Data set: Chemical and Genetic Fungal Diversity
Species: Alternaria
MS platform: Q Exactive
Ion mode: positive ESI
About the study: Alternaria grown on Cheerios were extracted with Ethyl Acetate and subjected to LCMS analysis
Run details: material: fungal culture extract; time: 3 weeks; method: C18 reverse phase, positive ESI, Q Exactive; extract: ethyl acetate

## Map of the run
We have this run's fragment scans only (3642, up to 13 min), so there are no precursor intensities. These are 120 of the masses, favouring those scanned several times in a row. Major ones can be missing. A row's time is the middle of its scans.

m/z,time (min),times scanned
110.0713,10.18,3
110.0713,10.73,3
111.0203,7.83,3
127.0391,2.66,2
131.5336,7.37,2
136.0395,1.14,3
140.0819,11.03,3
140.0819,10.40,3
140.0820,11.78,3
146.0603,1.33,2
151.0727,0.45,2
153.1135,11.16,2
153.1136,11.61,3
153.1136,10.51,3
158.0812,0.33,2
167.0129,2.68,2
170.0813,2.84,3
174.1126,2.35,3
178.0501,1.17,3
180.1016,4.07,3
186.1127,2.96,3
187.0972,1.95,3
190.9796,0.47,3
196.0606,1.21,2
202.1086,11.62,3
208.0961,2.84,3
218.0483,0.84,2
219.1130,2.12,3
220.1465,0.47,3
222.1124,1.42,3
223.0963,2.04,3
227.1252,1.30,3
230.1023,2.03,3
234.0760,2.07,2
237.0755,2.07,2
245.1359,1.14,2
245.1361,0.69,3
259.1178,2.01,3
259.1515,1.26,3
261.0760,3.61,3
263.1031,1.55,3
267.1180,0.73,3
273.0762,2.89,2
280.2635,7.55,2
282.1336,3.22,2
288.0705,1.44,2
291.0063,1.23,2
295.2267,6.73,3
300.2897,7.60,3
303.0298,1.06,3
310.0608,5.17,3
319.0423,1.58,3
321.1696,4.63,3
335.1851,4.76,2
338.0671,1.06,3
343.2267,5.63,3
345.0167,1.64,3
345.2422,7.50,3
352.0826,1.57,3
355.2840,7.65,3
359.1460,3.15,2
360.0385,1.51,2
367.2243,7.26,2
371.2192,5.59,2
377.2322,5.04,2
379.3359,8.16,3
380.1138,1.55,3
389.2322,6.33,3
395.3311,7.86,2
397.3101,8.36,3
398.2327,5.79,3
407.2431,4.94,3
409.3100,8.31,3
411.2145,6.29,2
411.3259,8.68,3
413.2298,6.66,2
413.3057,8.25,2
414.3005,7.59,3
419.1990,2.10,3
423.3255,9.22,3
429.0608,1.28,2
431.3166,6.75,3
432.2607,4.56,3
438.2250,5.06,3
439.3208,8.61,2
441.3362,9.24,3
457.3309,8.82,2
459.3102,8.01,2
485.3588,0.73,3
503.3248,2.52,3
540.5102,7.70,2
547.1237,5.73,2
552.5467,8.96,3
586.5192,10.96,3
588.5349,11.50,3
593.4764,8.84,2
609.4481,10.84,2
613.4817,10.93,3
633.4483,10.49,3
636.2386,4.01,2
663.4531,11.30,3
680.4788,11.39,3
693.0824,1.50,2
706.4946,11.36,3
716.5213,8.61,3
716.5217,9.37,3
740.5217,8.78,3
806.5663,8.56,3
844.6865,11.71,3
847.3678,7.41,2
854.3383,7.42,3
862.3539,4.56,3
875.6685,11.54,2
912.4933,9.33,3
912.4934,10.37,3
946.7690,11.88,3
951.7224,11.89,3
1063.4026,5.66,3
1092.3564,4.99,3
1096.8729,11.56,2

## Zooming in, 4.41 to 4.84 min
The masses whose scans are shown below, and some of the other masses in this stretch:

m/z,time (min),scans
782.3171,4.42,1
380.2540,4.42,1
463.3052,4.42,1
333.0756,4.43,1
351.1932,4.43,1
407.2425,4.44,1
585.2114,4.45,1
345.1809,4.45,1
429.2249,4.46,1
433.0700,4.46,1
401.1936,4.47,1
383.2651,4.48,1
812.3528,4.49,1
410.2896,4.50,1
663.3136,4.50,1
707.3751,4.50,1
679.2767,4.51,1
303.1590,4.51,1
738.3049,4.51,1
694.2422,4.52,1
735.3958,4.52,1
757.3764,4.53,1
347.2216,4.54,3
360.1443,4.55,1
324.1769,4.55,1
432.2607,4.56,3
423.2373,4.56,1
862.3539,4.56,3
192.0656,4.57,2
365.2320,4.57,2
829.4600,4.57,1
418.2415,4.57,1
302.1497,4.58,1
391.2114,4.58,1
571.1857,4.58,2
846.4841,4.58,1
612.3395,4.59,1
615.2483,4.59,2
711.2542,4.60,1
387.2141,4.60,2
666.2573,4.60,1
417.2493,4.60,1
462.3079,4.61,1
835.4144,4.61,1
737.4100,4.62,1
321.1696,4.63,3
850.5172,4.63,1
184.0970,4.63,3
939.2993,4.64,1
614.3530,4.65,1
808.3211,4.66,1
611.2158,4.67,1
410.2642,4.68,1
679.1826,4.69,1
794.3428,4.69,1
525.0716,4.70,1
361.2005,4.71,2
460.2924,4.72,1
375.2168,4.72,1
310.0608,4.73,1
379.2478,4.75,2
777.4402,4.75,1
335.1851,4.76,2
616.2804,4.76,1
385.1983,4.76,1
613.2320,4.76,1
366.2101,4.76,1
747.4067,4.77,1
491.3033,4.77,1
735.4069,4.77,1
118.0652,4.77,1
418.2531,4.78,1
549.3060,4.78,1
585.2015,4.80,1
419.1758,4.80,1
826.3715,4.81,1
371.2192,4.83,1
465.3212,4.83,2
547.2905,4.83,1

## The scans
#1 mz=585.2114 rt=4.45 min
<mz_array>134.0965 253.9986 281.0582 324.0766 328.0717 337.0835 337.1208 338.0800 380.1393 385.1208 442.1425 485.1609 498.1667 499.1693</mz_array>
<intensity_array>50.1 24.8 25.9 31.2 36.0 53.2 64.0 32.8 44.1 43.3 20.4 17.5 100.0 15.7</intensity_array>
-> Fragments with one fitting formula: 134.0965 C9H12N+. No confident formula. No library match.

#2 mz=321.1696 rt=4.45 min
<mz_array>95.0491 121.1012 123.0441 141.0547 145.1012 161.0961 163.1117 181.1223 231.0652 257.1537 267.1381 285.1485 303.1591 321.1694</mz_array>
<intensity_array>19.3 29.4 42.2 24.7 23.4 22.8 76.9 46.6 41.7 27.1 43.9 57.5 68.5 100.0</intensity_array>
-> The ion is C18H25O5+.
Annotated peaks:
- m/z 95.0491 C6H7O+
- m/z 121.1012 C9H13+
- m/z 123.0441 C7H7O2+
- m/z 141.0547 C7H9O3+
- m/z 145.1012 C11H13+
- m/z 161.0961 C11H13O+
- m/z 163.1117 C11H15O+
- m/z 181.1223 C11H17O2+
- m/z 257.1537 C17H21O2+ (loss of CH2O2 + H2O)
- m/z 267.1381 C18H19O2+ (loss of 3 H2O)
- m/z 285.1485 C18H21O3+ (loss of 2 H2O)
- m/z 303.1591 C18H23O4+ (loss of H2O)
- m/z 321.1694 C18H25O5+ (precursor)

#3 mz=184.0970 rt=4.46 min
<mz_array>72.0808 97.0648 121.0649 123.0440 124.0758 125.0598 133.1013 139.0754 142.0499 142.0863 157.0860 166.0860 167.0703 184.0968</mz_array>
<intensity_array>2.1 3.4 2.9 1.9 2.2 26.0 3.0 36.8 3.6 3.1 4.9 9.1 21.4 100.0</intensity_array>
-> Ion C9H14NO3+, likely [M+H]+ of C9H13NO3; structure open.
Annotated peaks:
- m/z 72.0808 C4H10N+
- m/z 97.0648 C6H9O+ (loss of C3H5NO2)
- m/z 121.0649 C8H9O+ (loss of CH5NO2)
- m/z 123.0440 C7H7O2+ (loss of C2H7NO)
- m/z 124.0758 C7H10NO+ (loss of C2H4O2)
- m/z 125.0598 C7H9O2+ (loss of C2H5NO)
- m/z 139.0754 C8H11O2+ (loss of CH3NO)
- m/z 142.0499 C6H8NO3+ (loss of C3H6)
- m/z 142.0863 C7H12NO2+ (loss of C2H2O)
- m/z 157.0860 C8H13O3+ (loss of HCN)
- m/z 166.0860 C9H12NO2+ (loss of H2O)
- m/z 167.0703 C9H11O3+ (loss of NH3)
- m/z 184.0968 C9H14NO3+ (precursor)
Possible structures for C9H13NO3 [M+H]+ (probability):
- 3-Aipta, CC(=O)C1=C(O)C(C(C)C)NC1=O, p=0.15
- something else, p=0.85

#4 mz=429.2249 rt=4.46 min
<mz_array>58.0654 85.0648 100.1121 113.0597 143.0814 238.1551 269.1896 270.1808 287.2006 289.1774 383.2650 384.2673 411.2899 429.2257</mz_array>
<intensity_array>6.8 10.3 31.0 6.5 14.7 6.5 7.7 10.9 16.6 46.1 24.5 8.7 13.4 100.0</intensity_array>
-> The ion is C23H34NaO6+. This scan alone may not settle the call.

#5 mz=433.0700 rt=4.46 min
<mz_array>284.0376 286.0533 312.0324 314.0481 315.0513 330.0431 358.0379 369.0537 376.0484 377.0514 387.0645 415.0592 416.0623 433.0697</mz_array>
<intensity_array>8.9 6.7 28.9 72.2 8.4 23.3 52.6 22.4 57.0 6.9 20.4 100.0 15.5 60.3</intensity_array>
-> Probably not a sample metabolite as such: iron adduct ion, FeC18H21N2O7+.

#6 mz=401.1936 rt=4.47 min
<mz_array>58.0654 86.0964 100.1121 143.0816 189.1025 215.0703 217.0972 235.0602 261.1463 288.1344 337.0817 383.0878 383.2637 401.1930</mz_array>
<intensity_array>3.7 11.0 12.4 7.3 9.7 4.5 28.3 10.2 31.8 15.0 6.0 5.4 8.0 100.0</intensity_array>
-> Fragments with one fitting formula: 143.0816 C6H11N2O2+, 100.1121 C6H14N+, 86.0964 C5H12N+, 58.0654 C3H8N+. Commonly read as 86.0964 (leucine or isoleucine immonium), though other structures fit. Tentative formulas, best first: C19H25N6O4+, score 0.13. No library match.

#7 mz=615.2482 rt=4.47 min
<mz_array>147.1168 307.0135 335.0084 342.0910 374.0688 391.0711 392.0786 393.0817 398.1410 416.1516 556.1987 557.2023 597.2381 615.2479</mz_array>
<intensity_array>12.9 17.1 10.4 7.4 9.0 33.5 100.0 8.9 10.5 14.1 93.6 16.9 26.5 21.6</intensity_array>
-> Neutral losses: H2O to 597.2381. Fragments with one fitting formula: 147.1168 C11H15+. Tentative formulas, best first: C30H39N4O8S+, score 0.22; C38H35N2O6+, score 0.17. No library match.

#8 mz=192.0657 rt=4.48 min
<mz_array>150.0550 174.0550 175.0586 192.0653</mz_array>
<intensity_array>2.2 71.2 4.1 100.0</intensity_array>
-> The ion is C10H10NO3+.
Annotated peaks:
- m/z 174.0550 C10H8NO2+ (loss of H2O)
- m/z 192.0653 C10H10NO3+ (precursor)

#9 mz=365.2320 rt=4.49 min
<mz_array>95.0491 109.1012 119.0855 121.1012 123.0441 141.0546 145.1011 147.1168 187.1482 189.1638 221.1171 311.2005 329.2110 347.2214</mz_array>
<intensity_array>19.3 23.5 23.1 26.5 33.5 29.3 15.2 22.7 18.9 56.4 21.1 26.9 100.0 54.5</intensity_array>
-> The ion is C21H33O5+.
Annotated peaks:
- m/z 95.0491 C6H7O+
- m/z 109.1012 C8H13+
- m/z 119.0855 C9H11+
- m/z 121.1012 C9H13+
- m/z 123.0441 C7H7O2+
- m/z 141.0546 C7H9O3+
- m/z 145.1011 C11H13+
- m/z 147.1168 C11H15+
- m/z 187.1482 C14H19+
- m/z 189.1638 C14H21+
- m/z 221.1171 C13H17O3+
- m/z 311.2005 C21H27O2+ (loss of 3 H2O)
- m/z 329.2110 C21H29O3+ (loss of 2 H2O)
- m/z 347.2214 C21H31O4+ (loss of H2O)

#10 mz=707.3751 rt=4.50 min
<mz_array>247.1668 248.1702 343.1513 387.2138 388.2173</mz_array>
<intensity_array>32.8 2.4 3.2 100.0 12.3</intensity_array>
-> Tentative formulas, best first: C39H56NaO10+, score 0.16. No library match.

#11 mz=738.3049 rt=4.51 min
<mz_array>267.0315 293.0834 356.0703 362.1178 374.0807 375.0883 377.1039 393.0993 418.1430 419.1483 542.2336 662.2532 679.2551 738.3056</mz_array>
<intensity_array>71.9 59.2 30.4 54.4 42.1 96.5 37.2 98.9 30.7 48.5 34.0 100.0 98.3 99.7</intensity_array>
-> Tentative formulas, best first: C46H44NO8+, score 0.29. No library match.

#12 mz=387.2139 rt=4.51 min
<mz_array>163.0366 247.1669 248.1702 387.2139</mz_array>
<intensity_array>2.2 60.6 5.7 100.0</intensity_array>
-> Ion C21H32NaO5+, likely [M+Na]+ of C21H32O5; structure open.
Annotated peaks:
- m/z 247.1669 C14H24NaO2+
- m/z 387.2139 C21H32NaO5+ (precursor)
Possible structures for C21H32O5 [M+Na]+ (probability):
- Talarolutin B, CC1CC(=O)C2=C(O1)OC1(C)CCC3C(C)(C)C(O)CC(O)C3(C)C1C2, p=0.22
- Tricycloalternarene 6a, CC(CCC(O)C(C)(C)O)C1=CCC2(C)OC3=C(CC12)C(=O)CCC3O, p=0.11
- Tricycloalternarene E, CC(CO)CCCC(C)C1=CCC2(C)OC3=C(CC12O)C(=O)C(O)CC3, p=0.11
- Tricycloalternarene 6b, CC(CCC(O)C(C)(C)O)C1=CCC2(C)OC3=C(CC12)C(=O)C(O)CC3, p=0.08
- something else, p=0.48

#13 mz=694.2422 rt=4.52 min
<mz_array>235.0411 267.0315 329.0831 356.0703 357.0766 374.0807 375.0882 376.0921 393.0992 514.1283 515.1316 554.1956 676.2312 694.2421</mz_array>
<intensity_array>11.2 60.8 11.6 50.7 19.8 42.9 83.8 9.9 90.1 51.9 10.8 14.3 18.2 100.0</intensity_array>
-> Neutral losses: H2O to 676.2312. Tentative formulas, best first: C35H40N3O10S+, score 0.26. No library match.

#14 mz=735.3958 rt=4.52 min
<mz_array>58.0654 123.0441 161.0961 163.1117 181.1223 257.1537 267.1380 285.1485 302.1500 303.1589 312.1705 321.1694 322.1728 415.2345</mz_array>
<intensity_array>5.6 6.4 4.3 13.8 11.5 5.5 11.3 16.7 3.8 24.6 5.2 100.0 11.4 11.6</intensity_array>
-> Fragments with one fitting formula: 163.1117 C11H15O+, 123.0441 C7H7O2+, 58.0654 C3H8N+. Tentative formulas, best first: C40H55N4O9+, score 0.10. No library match.

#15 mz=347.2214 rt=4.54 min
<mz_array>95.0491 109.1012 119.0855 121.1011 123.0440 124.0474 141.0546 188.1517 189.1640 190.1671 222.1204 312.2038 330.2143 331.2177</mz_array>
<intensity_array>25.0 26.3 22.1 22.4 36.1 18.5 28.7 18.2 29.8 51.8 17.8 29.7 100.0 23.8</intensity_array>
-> The ion is C21H31O4+. Some main peaks are unassigned, so the spectrum may be mixed.

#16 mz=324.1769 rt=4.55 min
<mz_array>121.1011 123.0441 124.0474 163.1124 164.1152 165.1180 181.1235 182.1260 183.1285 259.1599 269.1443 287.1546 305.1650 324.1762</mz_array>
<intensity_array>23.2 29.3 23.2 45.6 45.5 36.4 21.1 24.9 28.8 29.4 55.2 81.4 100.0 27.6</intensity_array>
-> Tentative composition C15H27NNaO5+. This ion alone may not settle the call. Some main peaks are unassigned, so the spectrum may be mixed.

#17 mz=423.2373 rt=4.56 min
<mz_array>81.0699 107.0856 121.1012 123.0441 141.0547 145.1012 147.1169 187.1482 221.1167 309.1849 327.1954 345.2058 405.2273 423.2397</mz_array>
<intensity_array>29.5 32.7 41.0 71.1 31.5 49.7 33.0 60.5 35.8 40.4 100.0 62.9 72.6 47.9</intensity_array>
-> Ion C23H35O7+, likely [M+H]+ of C23H34O7; structure open.
Annotated peaks:
- m/z 81.0699 C6H9+
- m/z 107.0856 C8H11+
- m/z 121.1012 C9H13+
- m/z 123.0441 C7H7O2+
- m/z 141.0547 C7H9O3+
- m/z 145.1012 C11H13+
- m/z 147.1169 C11H15+
- m/z 187.1482 C14H19+
- m/z 221.1167 C13H17O3+
- m/z 309.1849 C21H25O2+
- m/z 327.1954 C21H27O3+
- m/z 345.2058 C21H29O4+ (loss of C2H6O3)
- m/z 405.2273 C23H33O6+ (loss of H2O)
- m/z 423.2397 C23H35O7+ (precursor)

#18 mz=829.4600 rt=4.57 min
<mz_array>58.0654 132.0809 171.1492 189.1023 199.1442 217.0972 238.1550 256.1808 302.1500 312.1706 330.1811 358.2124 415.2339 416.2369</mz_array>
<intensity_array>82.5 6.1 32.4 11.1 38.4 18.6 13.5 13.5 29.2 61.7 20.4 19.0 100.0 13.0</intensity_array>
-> Tentative composition C44H61N8O8+.
Annotated peaks:
- m/z 58.0654 C3H8N+
- m/z 132.0809 C9H10N+
- m/z 171.1492 C9H19N2O+
- m/z 189.1023 C11H13N2O+
- m/z 199.1442 C10H19N2O2+
- m/z 217.0972 C12H13N2O2+
- m/z 238.1550 C12H20N3O2+
- m/z 256.1808 C16H22N3+
- m/z 302.1500 C16H20N3O3+
- m/z 312.1706 C18H22N3O2+
- m/z 330.1811 C18H24N3O3+
- m/z 358.2124 C20H28N3O3+

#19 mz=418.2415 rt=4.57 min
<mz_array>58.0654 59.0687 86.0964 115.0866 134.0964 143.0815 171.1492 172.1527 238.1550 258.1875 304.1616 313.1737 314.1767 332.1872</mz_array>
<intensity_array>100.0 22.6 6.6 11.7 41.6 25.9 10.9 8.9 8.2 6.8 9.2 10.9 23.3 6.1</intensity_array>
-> Fragments with one fitting formula: 171.1492 C9H19N2O+, 143.0815 C6H11N2O2+, 134.0964 C9H12N+, 115.0866 C5H11N2O+, 86.0964 C5H12N+, 58.0654 C3H8N+. No confident formula. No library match.

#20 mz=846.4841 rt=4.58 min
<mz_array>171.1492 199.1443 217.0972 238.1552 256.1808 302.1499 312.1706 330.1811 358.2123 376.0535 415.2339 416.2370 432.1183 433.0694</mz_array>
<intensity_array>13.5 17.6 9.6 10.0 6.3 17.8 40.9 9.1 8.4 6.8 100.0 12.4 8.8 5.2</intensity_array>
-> [2M+NH4]+ of C22H30N4O4; probably Tentoxin, CC(C)CC1NC(=O)C(C)N(C)C(=O)CNC(=O)C(=Cc2ccccc2)N(C)C1=O or a near isomer. This ion alone may not settle the call.
Annotated peaks:
- m/z 171.1492 C9H19N2O+
- m/z 199.1443 C10H19N2O2+
- m/z 217.0972 C12H13N2O2+
- m/z 238.1552 C12H20N3O2+
- m/z 256.1808 C16H22N3+
- m/z 302.1499 C16H20N3O3+
- m/z 312.1706 C18H22N3O2+
- m/z 330.1811 C18H24N3O3+
- m/z 358.2123 C20H28N3O3+
- m/z 432.1183 C23H18N3O6+

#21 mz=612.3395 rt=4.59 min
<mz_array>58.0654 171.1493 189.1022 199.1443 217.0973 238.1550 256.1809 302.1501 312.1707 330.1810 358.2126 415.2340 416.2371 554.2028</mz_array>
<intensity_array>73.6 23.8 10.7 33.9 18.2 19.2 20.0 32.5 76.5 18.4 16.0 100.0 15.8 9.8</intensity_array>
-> Fragments with one fitting formula: 171.1493 C9H19N2O+, 58.0654 C3H8N+. Tentative formulas, best first: C32H46N5O7+, score 0.13. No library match.

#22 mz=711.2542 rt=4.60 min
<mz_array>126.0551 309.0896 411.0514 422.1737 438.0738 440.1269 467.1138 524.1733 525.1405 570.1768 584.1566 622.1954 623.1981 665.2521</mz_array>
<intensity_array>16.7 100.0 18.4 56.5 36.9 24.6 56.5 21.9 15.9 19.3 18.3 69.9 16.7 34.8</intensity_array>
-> Fragments with one fitting formula: 126.0551 C6H8NO2+. Tentative formulas, best first: C27H43N4O18+, score 0.22. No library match.

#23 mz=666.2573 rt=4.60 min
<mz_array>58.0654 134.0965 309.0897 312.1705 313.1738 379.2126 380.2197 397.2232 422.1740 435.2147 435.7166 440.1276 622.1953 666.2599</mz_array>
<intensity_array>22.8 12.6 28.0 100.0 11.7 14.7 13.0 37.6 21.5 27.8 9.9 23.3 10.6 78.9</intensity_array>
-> Fragments with one fitting formula: 134.0965 C9H12N+, 58.0654 C3H8N+. No confident formula. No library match.

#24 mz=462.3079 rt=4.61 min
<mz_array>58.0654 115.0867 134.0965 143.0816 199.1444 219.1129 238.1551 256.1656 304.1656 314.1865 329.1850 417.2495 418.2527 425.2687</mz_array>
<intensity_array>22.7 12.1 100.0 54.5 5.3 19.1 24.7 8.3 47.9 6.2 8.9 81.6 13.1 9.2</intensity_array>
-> Neutral losses: C2H7N to 417.2495. Fragments with one fitting formula: 143.0816 C6H11N2O2+, 134.0965 C9H12N+, 115.0867 C5H11N2O+, 58.0654 C3H8N+. Tentative formulas, best first: C24H40N5O4+, score 0.11. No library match.

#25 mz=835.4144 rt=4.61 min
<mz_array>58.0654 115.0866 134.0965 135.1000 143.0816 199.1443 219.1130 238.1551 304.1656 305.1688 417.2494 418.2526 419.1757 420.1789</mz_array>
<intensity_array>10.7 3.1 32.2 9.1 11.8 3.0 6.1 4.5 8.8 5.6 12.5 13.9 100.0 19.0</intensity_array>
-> Fragments with one fitting formula: 143.0816 C6H11N2O2+, 134.0965 C9H12N+, 58.0654 C3H8N+. No confident formula. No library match.

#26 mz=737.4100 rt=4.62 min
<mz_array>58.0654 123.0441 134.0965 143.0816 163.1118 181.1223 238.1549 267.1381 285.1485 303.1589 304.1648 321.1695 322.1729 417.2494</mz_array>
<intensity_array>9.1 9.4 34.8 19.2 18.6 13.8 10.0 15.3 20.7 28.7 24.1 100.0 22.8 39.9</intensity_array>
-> Tentative composition C39H61O13+. This scan alone may not settle the call.
Annotated peaks:
- m/z 123.0441 C7H7O2+
- m/z 163.1118 C11H15O+
- m/z 181.1223 C11H17O2+
- m/z 267.1381 C18H19O2+
- m/z 285.1485 C18H21O3+
- m/z 303.1589 C18H23O4+
- m/z 321.1695 C18H25O5+
- m/z 417.2494 C21H37O8+

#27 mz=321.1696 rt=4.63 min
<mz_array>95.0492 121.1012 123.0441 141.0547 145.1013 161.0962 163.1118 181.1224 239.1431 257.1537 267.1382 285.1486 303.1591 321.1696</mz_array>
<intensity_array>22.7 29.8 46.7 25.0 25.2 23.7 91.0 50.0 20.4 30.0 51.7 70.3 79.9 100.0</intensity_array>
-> The ion is C18H25O5+.
Annotated peaks:
- m/z 95.0492 C6H7O+
- m/z 121.1012 C9H13+
- m/z 123.0441 C7H7O2+
- m/z 141.0547 C7H9O3+
- m/z 145.1013 C11H13+
- m/z 161.0962 C11H13O+
- m/z 163.1118 C11H15O+
- m/z 181.1224 C11H17O2+
- m/z 239.1431 C17H19O+
- m/z 257.1537 C17H21O2+ (loss of CH2O2 + H2O)
- m/z 267.1382 C18H19O2+ (loss of 3 H2O)
- m/z 285.1486 C18H21O3+ (loss of 2 H2O)
- m/z 303.1591 C18H23O4+ (loss of H2O)
- m/z 321.1696 C18H25O5+ (precursor)

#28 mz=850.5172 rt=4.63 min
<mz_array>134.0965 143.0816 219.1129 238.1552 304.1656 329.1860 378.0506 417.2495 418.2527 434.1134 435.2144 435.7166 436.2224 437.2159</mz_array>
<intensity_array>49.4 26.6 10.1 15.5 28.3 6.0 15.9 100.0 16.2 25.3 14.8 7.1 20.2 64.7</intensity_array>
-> Ion C44H68N9O8+, likely [2M+NH4]+ of C22H32N4O4; structure open. This ion alone may not settle the call.
Annotated peaks:
- m/z 134.0965 C9H12N+
- m/z 143.0816 C6H11N2O2+
- m/z 219.1129 C12H15N2O2+
- m/z 238.1552 C12H20N3O2+
- m/z 304.1656 C16H22N3O3+
- m/z 329.1860 C19H25N2O3+
- m/z 434.1134 C26H16N3O4+
- m/z 435.2144 C23H27N6O3+
- m/z 436.2224 C25H30N3O4+

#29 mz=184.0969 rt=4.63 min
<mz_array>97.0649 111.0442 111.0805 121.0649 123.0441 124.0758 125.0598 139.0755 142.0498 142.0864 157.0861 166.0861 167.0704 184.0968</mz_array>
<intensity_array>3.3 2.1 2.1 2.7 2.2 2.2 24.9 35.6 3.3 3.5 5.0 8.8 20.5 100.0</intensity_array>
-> Ion C9H14NO3+, likely [M+H]+ of C9H13NO3; structure open.
Annotated peaks:
- m/z 97.0649 C6H9O+ (loss of C3H5NO2)
- m/z 111.0442 C6H7O2+ (loss of C3H7NO)
- m/z 111.0805 C7H11O+ (loss of C2H3NO2)
- m/z 121.0649 C8H9O+ (loss of CH5NO2)
- m/z 123.0441 C7H7O2+ (loss of C2H7NO)
- m/z 124.0758 C7H10NO+ (loss of C2H4O2)
- m/z 125.0598 C7H9O2+ (loss of C2H5NO)
- m/z 139.0755 C8H11O2+ (loss of CH3NO)
- m/z 142.0498 C6H8NO3+ (loss of C3H6)
- m/z 142.0864 C7H12NO2+ (loss of C2H2O)
- m/z 157.0861 C8H13O3+ (loss of HCN)
- m/z 166.0861 C9H12NO2+ (loss of H2O)
- m/z 167.0704 C9H11O3+ (loss of NH3)
- m/z 184.0968 C9H14NO3+ (precursor)
Possible structures for C9H13NO3 [M+H]+ (probability):
- 3-Aipta, CC(=O)C1=C(O)C(C(C)C)NC1=O, p=0.15
- something else, p=0.85

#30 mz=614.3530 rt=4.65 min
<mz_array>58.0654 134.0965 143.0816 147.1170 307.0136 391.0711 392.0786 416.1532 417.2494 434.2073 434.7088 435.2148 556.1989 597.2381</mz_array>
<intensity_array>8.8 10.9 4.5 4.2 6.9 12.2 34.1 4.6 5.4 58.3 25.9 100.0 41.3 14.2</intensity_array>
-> Fragments with one fitting formula: 134.0965 C9H12N+, 58.0654 C3H8N+. No confident formula. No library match.

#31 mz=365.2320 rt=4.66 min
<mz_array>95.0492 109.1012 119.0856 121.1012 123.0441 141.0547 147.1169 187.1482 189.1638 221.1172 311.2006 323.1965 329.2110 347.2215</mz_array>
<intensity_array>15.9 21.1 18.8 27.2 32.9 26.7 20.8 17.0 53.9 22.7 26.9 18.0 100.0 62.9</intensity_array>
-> The ion is C21H33O5+.
Annotated peaks:
- m/z 95.0492 C6H7O+
- m/z 109.1012 C8H13+
- m/z 119.0856 C9H11+
- m/z 121.1012 C9H13+
- m/z 123.0441 C7H7O2+
- m/z 141.0547 C7H9O3+
- m/z 147.1169 C11H15+
- m/z 187.1482 C14H19+
- m/z 189.1638 C14H21+
- m/z 221.1172 C13H17O3+
- m/z 311.2006 C21H27O2+ (loss of 3 H2O)
- m/z 329.2110 C21H29O3+ (loss of 2 H2O)
- m/z 347.2215 C21H31O4+ (loss of H2O)

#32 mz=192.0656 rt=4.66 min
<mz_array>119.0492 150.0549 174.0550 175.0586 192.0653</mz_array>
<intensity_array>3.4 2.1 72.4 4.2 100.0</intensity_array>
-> The ion is C10H10NO3+.
Annotated peaks:
- m/z 119.0492 C8H7O+ (loss of C2H3NO2)
- m/z 174.0550 C10H8NO2+ (loss of H2O)
- m/z 192.0653 C10H10NO3+ (precursor)

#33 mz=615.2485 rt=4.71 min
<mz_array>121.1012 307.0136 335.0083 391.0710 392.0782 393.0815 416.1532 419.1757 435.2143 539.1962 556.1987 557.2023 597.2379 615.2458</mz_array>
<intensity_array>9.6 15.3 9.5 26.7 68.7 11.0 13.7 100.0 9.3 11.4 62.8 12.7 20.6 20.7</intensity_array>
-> Level 4: C36H36F2N2O3S | [M+H]+.
Annotated peaks:
- m/z 121.1012 C9H13+
- m/z 391.0710 C22H13F2N2OS+
- m/z 539.1962 C33H29F2N2OS+ (loss of C3H8O2)
- m/z 556.1987 C33H30F2N2O2S+•
- m/z 597.2379 C36H35F2N2O2S+ (loss of H2O)
- m/z 615.2458 C36H37F2N2O3S+ (precursor)

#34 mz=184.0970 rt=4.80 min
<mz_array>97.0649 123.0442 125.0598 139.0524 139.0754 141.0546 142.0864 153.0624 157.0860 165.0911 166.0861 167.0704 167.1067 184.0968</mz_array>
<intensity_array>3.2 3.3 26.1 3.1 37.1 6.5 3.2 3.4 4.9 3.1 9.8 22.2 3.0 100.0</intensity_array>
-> Ion C9H14NO3+, likely [M+H]+ of C9H13NO3; structure open.
Annotated peaks:
- m/z 97.0649 C6H9O+ (loss of C3H5NO2)
- m/z 123.0442 C7H7O2+ (loss of C2H7NO)
- m/z 125.0598 C7H9O2+ (loss of C2H5NO)
- m/z 139.0754 C8H11O2+ (loss of CH3NO)
- m/z 141.0546 C7H9O3+ (loss of C2H5N)
- m/z 142.0864 C7H12NO2+ (loss of C2H2O)
- m/z 157.0860 C8H13O3+ (loss of HCN)
- m/z 166.0861 C9H12NO2+ (loss of H2O)
- m/z 167.0704 C9H11O3+ (loss of NH3)
- m/z 184.0968 C9H14NO3+ (precursor)
Possible structures for C9H13NO3 [M+H]+ (probability):
- 3-Aipta, CC(=O)C1=C(O)C(C(C)C)NC1=O, p=0.15
- something else, p=0.85

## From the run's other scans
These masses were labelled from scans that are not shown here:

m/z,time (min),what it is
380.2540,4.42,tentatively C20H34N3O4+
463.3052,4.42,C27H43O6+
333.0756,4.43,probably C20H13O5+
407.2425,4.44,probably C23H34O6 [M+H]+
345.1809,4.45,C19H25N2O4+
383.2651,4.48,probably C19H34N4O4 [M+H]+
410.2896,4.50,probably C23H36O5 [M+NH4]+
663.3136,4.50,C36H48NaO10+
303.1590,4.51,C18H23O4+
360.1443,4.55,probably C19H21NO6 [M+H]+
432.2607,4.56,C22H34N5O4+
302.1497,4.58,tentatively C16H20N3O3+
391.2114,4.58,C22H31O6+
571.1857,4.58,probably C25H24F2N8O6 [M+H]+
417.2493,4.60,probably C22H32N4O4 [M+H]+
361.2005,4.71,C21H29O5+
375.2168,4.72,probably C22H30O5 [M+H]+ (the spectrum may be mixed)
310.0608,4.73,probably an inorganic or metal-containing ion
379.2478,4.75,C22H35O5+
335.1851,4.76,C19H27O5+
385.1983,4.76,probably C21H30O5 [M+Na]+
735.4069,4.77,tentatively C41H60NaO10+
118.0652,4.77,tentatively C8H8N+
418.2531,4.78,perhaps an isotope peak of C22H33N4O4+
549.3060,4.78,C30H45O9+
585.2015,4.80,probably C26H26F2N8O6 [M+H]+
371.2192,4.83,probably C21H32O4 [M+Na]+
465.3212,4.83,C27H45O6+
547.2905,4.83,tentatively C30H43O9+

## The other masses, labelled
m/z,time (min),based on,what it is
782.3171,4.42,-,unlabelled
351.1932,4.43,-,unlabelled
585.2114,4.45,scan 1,unlabelled
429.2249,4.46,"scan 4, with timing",probably [M+Na]+ of the molecule that gives 407.2425 (C23H34O6)
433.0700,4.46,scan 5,probably an iron adduct ion
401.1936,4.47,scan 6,unlabelled
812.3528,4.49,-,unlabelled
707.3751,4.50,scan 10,unlabelled
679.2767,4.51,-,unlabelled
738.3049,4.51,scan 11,unlabelled
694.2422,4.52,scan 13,unlabelled
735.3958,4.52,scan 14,unlabelled
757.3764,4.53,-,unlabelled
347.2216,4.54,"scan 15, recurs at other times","probably C21H31O4+ (the spectrum may be mixed) (perhaps background, or a peak's tail)"
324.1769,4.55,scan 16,tentatively C15H27NNaO5+ (the spectrum may be mixed)
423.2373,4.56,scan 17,probably C23H34O7 [M+H]+
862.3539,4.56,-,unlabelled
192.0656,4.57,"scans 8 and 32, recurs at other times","C10H10NO3+ (perhaps background, or a peak's tail)"
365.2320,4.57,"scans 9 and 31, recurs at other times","C21H33O5+ (perhaps background, or a peak's tail)"
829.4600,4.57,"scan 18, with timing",probably [2M+H]+ of the molecule that gives 846.4841 (likely Tentoxin or an isomer)
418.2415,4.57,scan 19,unlabelled
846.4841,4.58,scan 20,"likely Tentoxin or an isomer, C22H30N4O4 [2M+NH4]+"
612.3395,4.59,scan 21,unlabelled
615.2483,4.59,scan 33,probably C36H36F2N2O3S [M+H]+
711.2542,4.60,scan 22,unlabelled
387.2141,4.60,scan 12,probably C21H32O5 [M+Na]+
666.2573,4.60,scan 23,unlabelled
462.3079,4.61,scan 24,unlabelled
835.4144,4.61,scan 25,unlabelled
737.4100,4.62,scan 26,tentatively C39H61O13+
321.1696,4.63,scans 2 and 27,C18H25O5+
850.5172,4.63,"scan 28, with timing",probably [2M+NH4]+ of the molecule that gives 417.2493 (C22H32N4O4)
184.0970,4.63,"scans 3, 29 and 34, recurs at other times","probably C9H13NO3 [M+H]+ (perhaps background, or a peak's tail)"
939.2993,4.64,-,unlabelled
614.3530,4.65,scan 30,unlabelled
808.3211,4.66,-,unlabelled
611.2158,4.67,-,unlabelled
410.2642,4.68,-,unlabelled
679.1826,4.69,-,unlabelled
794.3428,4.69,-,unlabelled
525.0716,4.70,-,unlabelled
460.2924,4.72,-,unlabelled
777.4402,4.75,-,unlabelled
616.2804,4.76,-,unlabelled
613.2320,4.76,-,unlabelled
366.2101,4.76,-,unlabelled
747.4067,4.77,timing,probably [2M+Na]+ of the molecule that gives 385.1983 (C21H30O5)
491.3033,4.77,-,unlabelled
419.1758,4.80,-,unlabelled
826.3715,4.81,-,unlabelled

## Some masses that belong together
- At 4.44 min, 2 masses probably come from one molecule, C23H34O6: 407.2425 [M+H]+ and 429.2249 [M+Na]+.
- At 4.58 min, 2 masses probably come from one molecule, likely Tentoxin or an isomer (C22H30N4O4): 846.4841 [2M+NH4]+ and 829.4600 [2M+H]+.
- At 4.60 min, 2 masses probably come from one molecule, C22H32N4O4: 417.2493 [M+H]+ and 850.5172 [2M+NH4]+.
- At 4.76 min, 2 masses probably come from one molecule, C21H30O5: 385.1983 [M+Na]+ and 747.4067 [2M+Na]+.